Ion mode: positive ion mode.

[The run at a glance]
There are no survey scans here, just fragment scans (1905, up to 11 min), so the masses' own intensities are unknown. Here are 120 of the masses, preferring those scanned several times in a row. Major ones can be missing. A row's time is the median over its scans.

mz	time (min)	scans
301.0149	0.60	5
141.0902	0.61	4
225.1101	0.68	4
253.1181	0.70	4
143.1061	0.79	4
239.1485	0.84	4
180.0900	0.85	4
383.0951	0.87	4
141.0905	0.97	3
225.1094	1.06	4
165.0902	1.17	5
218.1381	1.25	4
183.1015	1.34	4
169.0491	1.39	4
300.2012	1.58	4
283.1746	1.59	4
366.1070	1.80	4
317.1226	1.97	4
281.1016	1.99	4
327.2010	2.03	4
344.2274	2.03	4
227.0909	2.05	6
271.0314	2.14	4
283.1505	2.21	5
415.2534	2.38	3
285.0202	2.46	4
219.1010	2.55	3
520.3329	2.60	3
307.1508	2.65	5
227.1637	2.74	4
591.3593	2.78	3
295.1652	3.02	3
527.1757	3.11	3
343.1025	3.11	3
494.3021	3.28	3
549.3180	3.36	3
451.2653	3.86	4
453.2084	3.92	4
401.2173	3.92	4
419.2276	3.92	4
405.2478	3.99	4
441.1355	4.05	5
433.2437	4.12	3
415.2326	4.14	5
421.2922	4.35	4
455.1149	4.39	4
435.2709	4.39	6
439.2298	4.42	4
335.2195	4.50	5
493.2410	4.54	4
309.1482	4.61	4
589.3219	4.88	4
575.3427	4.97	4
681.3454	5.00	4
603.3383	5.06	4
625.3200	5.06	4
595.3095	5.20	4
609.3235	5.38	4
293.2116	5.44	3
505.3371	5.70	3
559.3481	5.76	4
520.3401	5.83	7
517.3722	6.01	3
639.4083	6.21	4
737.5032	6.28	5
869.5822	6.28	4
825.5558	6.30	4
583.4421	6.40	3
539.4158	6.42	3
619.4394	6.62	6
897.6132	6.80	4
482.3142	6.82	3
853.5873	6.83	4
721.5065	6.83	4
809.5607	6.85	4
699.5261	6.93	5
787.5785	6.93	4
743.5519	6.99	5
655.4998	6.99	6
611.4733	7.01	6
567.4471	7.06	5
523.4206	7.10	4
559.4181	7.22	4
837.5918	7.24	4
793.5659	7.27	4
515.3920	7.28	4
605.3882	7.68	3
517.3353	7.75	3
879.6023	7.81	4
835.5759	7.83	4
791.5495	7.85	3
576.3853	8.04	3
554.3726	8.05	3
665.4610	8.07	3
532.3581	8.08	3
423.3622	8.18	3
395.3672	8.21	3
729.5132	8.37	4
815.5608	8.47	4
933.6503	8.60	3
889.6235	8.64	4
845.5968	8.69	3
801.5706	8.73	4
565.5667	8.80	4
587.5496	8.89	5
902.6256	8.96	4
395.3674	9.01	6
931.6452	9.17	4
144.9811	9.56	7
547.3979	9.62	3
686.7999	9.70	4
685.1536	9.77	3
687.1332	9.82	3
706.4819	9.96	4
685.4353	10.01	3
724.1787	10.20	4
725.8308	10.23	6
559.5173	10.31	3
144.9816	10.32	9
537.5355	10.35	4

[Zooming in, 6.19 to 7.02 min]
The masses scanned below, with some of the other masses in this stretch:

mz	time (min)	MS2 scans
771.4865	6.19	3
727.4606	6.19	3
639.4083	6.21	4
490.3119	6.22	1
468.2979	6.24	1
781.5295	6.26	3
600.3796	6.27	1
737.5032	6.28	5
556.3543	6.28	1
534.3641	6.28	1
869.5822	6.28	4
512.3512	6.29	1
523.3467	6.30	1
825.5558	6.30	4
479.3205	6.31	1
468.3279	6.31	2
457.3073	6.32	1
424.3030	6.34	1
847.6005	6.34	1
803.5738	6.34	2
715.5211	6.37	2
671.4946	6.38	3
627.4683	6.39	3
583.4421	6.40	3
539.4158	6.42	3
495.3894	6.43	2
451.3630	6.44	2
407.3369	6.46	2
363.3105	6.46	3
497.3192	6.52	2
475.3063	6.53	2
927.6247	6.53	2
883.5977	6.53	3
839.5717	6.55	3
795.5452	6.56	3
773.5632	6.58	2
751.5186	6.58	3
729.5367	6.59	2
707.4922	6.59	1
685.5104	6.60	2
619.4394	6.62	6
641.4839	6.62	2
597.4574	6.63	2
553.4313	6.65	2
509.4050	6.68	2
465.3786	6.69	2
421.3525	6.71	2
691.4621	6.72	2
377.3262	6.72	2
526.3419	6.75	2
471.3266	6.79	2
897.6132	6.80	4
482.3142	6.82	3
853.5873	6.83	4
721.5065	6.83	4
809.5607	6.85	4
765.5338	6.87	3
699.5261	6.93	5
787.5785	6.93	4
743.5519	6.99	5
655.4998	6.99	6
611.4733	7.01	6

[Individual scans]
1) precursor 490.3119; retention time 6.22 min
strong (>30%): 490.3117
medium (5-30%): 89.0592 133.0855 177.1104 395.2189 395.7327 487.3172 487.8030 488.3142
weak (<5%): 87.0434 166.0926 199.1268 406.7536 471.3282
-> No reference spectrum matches. Formula: undetermined. Small ions: 133.0855 C6H13O3+, 89.0592 C4H9O2+, 87.0434 C4H7O2+.

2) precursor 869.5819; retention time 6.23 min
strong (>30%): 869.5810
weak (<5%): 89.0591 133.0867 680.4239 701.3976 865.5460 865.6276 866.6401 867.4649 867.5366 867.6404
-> Best ion formula, uncertain: C42H86NaO16+. This ion alone may not settle the call.

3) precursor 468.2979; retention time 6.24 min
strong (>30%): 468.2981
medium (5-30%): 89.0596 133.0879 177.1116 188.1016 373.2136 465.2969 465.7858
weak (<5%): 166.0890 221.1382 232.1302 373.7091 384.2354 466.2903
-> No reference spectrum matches. Formula: undetermined. Small ions: 89.0596 C4H9O2+.

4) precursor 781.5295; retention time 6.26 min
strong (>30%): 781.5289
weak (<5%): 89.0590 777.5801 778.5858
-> Best ion formula, uncertain: C38H78NaO14+. This ion alone may not settle the call.

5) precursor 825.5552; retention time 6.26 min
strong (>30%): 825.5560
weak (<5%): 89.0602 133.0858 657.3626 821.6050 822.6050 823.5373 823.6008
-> Best ion formula, uncertain: C40H82NaO15+. This ion alone may not settle the call.

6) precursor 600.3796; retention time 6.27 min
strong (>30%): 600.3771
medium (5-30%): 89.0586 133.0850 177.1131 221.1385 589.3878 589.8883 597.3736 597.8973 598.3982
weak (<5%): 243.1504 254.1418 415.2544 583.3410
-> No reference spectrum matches. Formula: undetermined.

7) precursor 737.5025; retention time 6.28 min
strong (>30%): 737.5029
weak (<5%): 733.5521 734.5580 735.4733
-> Best ion formula, uncertain: C36H74NaO13+. A better scan would help confirm this.

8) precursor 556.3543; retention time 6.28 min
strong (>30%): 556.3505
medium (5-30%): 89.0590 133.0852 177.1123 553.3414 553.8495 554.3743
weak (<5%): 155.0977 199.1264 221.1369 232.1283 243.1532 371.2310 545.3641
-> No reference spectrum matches. Formula: undetermined. Small ions: 133.0852 C6H13O3+, 89.0590 C4H9O2+.

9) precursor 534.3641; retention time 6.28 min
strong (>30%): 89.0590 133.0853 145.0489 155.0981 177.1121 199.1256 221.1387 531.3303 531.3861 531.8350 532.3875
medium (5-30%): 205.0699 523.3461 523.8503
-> Peaks explained: 133.0853 C6H13O3+, 89.0590 C4H9O2+. C27H52NO9+; most likely C27H48O9 as [M+NH4]+. No structure assigned.

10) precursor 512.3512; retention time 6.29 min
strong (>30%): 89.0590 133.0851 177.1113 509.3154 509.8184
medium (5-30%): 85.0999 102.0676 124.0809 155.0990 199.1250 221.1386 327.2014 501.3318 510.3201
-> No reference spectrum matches. Formula: undetermined. Small ions: 89.0590 C4H9O2+.

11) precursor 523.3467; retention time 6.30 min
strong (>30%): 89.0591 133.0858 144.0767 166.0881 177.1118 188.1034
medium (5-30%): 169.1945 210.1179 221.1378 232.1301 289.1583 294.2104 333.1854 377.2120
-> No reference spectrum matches. Formula: undetermined. Small ions: 169.1945 C12H25+, 133.0858 C6H13O3+, 89.0591 C4H9O2+.

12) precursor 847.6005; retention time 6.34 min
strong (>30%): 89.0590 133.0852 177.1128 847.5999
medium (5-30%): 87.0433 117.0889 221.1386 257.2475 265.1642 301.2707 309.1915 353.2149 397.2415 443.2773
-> C42H87O16+; most likely C42H86O16 as [M+H]+. No structure assigned.
Possible structures for C42H86O16 [M+H]+ (probability):
- CCCCCCCCCCCCOCCOCCOCCOCCOCCOCCOCCOCCOCCOCCOCCOCCOCCOCCOCCO, p=0.34
- not listed, p=0.66

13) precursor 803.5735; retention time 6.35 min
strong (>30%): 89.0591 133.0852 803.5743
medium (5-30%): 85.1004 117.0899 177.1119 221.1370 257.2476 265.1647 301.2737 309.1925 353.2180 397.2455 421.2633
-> [M+H]+ of C40H82O15; a weak lead is CCCCCCCCCCCCOCCOCCOCCOCCOCCOCCOCCOCCOCCOCCOCCOCCOCCOCCO or something close to it.
Possible structures for C40H82O15 [M+H]+ (probability):
- CCCCCCCCCCCCOCCOCCOCCOCCOCCOCCOCCOCCOCCOCCOCCOCCOCCOCCO, p=0.38
- not listed, p=0.62

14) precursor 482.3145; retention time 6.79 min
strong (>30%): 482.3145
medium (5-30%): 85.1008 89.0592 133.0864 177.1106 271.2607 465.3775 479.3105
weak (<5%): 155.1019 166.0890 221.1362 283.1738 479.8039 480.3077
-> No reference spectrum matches. Formula: undetermined. Small ions: 89.0592 C4H9O2+, 85.1008 C6H13+.

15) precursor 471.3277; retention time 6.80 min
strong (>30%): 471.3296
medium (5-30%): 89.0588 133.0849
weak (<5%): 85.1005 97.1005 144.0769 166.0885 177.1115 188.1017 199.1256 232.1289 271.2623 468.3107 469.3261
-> Best ion formula, uncertain: C24H48NaO7+. This ion alone may not settle the call.

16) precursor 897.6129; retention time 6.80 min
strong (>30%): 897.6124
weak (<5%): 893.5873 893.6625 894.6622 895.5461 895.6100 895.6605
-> Best ion formula, uncertain: C44H90NaO16+. This ion alone may not settle the call.

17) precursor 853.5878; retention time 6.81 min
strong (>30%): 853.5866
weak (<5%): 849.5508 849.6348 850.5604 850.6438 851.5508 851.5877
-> Best ion formula, uncertain: C42H86NaO15+. This ion alone may not settle the call.

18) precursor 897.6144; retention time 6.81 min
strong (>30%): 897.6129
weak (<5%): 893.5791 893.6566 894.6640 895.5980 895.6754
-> Best ion formula, uncertain: C44H90NaO16+. This ion alone may not settle the call.

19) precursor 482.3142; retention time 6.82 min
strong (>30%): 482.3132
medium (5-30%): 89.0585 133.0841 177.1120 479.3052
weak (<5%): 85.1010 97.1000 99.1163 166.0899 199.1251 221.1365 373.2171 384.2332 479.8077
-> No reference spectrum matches. Formula: undetermined. Small ions: 99.1163 C7H15+, 85.1010 C6H13+.

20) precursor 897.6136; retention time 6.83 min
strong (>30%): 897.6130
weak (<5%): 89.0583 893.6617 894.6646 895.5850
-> Best ion formula, uncertain: C44H90NaO16+. This ion alone may not settle the call.

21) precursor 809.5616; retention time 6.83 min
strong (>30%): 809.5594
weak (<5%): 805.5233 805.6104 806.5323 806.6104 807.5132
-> Best ion formula, uncertain: C40H82NaO14+. This ion alone may not settle the call.

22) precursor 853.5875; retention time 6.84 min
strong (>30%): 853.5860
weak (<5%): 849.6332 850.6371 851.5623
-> Best ion formula, uncertain: C42H86NaO15+. This ion alone may not settle the call.

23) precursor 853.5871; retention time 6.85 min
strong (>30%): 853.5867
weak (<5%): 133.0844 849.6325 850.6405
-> Best ion formula, uncertain: C42H86NaO15+. This ion alone may not settle the call.

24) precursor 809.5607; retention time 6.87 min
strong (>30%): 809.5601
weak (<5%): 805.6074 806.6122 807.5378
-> Best ion formula, uncertain: C40H82NaO14+. This ion alone may not settle the call.

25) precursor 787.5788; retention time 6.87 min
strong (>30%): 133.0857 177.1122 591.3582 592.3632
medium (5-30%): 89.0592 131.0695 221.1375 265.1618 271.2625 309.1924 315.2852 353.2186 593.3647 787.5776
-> C40H83O14+; most likely C40H82O14 as [M+H]+. No structure assigned. A better scan would help confirm this.
Possible structures for C40H82O14 [M+H]+ (probability):
- CCCCCCCCCCCCCCOCCOCCOCCOCCOCCOCCOCCOCCOCCOCCOCCOCCOCCO, p=0.22
- not listed, p=0.78

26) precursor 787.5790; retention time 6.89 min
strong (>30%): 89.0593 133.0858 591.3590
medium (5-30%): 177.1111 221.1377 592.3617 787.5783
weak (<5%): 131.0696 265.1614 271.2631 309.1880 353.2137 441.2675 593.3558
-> C40H83O14+; most likely C40H82O14 as [M+H]+. No structure assigned. Class: Organooxygen compounds. A better scan would help confirm this.
Possible structures for C40H82O14 [M+H]+ (probability):
- CCCCCCCCCCCCCCOCCOCCOCCOCCOCCOCCOCCOCCOCCOCCOCCOCCOCCO, p=0.25
- not listed, p=0.75

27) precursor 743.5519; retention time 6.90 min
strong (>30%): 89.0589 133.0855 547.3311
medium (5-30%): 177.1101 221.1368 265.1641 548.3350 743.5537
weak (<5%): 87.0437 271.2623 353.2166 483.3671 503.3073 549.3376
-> C38H79O13+; most likely C38H78O13 as [M+H]+. No structure assigned. Class: Organooxygen compounds.

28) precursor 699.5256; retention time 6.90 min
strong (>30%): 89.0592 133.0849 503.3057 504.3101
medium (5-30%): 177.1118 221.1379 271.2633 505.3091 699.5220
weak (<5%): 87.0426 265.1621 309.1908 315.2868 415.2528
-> C36H75O12+; most likely C36H74O12 as [M+H]+. No structure assigned. Class: Organooxygen compounds.
Possible structures for C36H74O12 [M+H]+ (probability):
- CCCCCCCCCCCCCCOCCOCCOCCOCCOCCOCCOCCOCCOCCOCCOCCO, p=0.33
- not listed, p=0.67

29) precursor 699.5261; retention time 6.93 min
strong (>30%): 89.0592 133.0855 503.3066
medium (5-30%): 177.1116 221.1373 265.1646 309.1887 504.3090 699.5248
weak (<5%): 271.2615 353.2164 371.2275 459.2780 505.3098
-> Peaks explained: 503.3066 C22H47O12+, 133.0855 C6H13O3+, 89.0592 C4H9O2+. C36H75O12+; most likely C36H74O12 as [M+H]+. No structure assigned. Class: Organooxygen compounds.
Possible structures for C36H74O12 [M+H]+ (probability):
- CCCCCCCCCCCCCCOCCOCCOCCOCCOCCOCCOCCOCCOCCOCCOCCO, p=0.33
- not listed, p=0.67

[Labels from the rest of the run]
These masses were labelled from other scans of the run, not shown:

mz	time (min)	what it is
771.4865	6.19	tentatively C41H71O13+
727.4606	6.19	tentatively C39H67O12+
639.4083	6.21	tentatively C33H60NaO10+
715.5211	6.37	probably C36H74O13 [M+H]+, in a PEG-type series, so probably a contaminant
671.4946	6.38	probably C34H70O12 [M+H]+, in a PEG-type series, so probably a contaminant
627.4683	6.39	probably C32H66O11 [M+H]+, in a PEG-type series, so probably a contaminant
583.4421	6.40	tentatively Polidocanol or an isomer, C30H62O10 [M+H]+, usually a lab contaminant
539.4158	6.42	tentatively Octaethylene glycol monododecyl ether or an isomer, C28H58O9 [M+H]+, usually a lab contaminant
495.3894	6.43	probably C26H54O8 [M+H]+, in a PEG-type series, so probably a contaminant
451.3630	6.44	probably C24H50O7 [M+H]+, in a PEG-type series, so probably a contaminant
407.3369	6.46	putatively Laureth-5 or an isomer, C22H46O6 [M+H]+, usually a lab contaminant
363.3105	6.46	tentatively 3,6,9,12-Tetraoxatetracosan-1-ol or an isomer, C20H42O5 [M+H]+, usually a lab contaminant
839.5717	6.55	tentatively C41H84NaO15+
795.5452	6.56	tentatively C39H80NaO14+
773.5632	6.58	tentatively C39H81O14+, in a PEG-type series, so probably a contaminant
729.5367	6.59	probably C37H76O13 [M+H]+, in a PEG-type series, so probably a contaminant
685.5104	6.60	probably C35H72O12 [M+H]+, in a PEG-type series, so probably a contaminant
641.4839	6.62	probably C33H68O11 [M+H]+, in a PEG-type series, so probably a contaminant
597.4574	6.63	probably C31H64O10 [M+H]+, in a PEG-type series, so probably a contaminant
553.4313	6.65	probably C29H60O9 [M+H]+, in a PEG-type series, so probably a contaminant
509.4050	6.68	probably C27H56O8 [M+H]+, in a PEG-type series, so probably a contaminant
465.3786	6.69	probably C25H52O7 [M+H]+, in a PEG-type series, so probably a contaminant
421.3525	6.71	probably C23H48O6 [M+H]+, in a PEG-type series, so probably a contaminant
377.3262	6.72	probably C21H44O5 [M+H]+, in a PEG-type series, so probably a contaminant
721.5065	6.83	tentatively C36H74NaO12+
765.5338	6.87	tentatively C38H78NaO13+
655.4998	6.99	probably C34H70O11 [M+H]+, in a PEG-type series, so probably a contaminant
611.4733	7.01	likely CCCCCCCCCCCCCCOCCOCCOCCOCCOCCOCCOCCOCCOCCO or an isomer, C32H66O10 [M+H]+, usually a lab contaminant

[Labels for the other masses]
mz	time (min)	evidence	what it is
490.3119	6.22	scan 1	unknown
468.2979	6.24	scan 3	unknown
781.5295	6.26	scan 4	tentatively C38H78NaO14+, in a PEG-type series, so probably a contaminant
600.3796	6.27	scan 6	unknown
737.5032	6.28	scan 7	tentatively C36H74NaO13+, in a PEG-type series, so probably a contaminant
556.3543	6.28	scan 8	unknown
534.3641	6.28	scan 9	probably C27H48O9 [M+NH4]+
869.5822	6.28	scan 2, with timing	probably [M+Na]+ of the molecule that gives 847.6005 (C42H86O16), in a PEG-type series, so probably a contaminant
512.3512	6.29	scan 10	unknown
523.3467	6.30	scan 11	unknown
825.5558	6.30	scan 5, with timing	probably [M+Na]+ of the molecule that gives 803.5738 (C40H82O15), usually a lab contaminant
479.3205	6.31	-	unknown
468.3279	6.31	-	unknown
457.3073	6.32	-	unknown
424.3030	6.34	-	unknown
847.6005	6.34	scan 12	probably C42H86O16 [M+H]+, in a PEG-type series, so probably a contaminant
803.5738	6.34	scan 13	tentatively CCCCCCCCCCCCOCCOCCOCCOCCOCCOCCOCCOCCOCCOCCOCCOCCOCCOCCO or an isomer, C40H82O15 [M+H]+, usually a lab contaminant
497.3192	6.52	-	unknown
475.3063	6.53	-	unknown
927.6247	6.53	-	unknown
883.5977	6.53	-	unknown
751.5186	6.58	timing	probably [M+Na]+ of the molecule that gives 729.5367 (C37H76O13), in a PEG-type series, so probably a contaminant
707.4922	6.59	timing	probably [M+Na]+ of the molecule that gives 685.5104 (C35H72O12), in a PEG-type series, so probably a contaminant
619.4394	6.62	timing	probably [M+Na]+ of the molecule that gives 597.4574 (C31H64O10), in a PEG-type series, so probably a contaminant
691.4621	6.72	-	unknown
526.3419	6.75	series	probably an ethoxylated polymer, in a series with steps of C2H4O
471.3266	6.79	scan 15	tentatively C24H48NaO7+
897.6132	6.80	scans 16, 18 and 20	tentatively C44H90NaO16+
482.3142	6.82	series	probably an ethoxylated polymer, in a series with steps of C2H4O
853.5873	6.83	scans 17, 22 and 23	tentatively C42H86NaO15+
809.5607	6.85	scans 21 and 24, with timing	probably [M+Na]+ of the molecule that gives 787.5785 (C40H82O14), in a PEG-type series, so probably a contaminant
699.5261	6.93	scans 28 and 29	probably C36H74O12 [M+H]+, in a PEG-type series, so probably a contaminant
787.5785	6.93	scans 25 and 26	probably C40H82O14 [M+H]+, in a PEG-type series, so probably a contaminant
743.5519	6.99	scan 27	probably C38H78O13 [M+H]+, in a PEG-type series, so probably a contaminant

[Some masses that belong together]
- At 6.34 min, 2 masses probably come from one molecule, C42H86O16, in a PEG-type series, so probably a contaminant: 847.6005 [M+H]+ and 869.5822 [M+Na]+.
- At 6.34 min, 2 masses probably come from one molecule, tentatively CCCCCCCCCCCCOCCOCCOCCOCCOCCOCCOCCOCCOCCOCCOCCOCCOCCOCCO or an isomer (C40H82O15), usually a lab contaminant: 803.5738 [M+H]+ and 825.5558 [M+Na]+.
- At 6.59 min, 2 masses probably come from one molecule, C37H76O13, in a PEG-type series, so probably a contaminant: 729.5367 [M+H]+ and 751.5186 [M+Na]+.
- At 6.60 min, 2 masses probably come from one molecule, C35H72O12, in a PEG-type series, so probably a contaminant: 685.5104 [M+H]+ and 707.4922 [M+Na]+.
- At 6.63 min, 2 masses probably come from one molecule, C31H64O10, in a PEG-type series, so probably a contaminant: 597.4574 [M+H]+ and 619.4394 [M+Na]+.
- At 6.93 min, 2 masses probably come from one molecule, C40H82O14, in a PEG-type series, so probably a contaminant: 787.5785 [M+H]+ and 809.5607 [M+Na]+.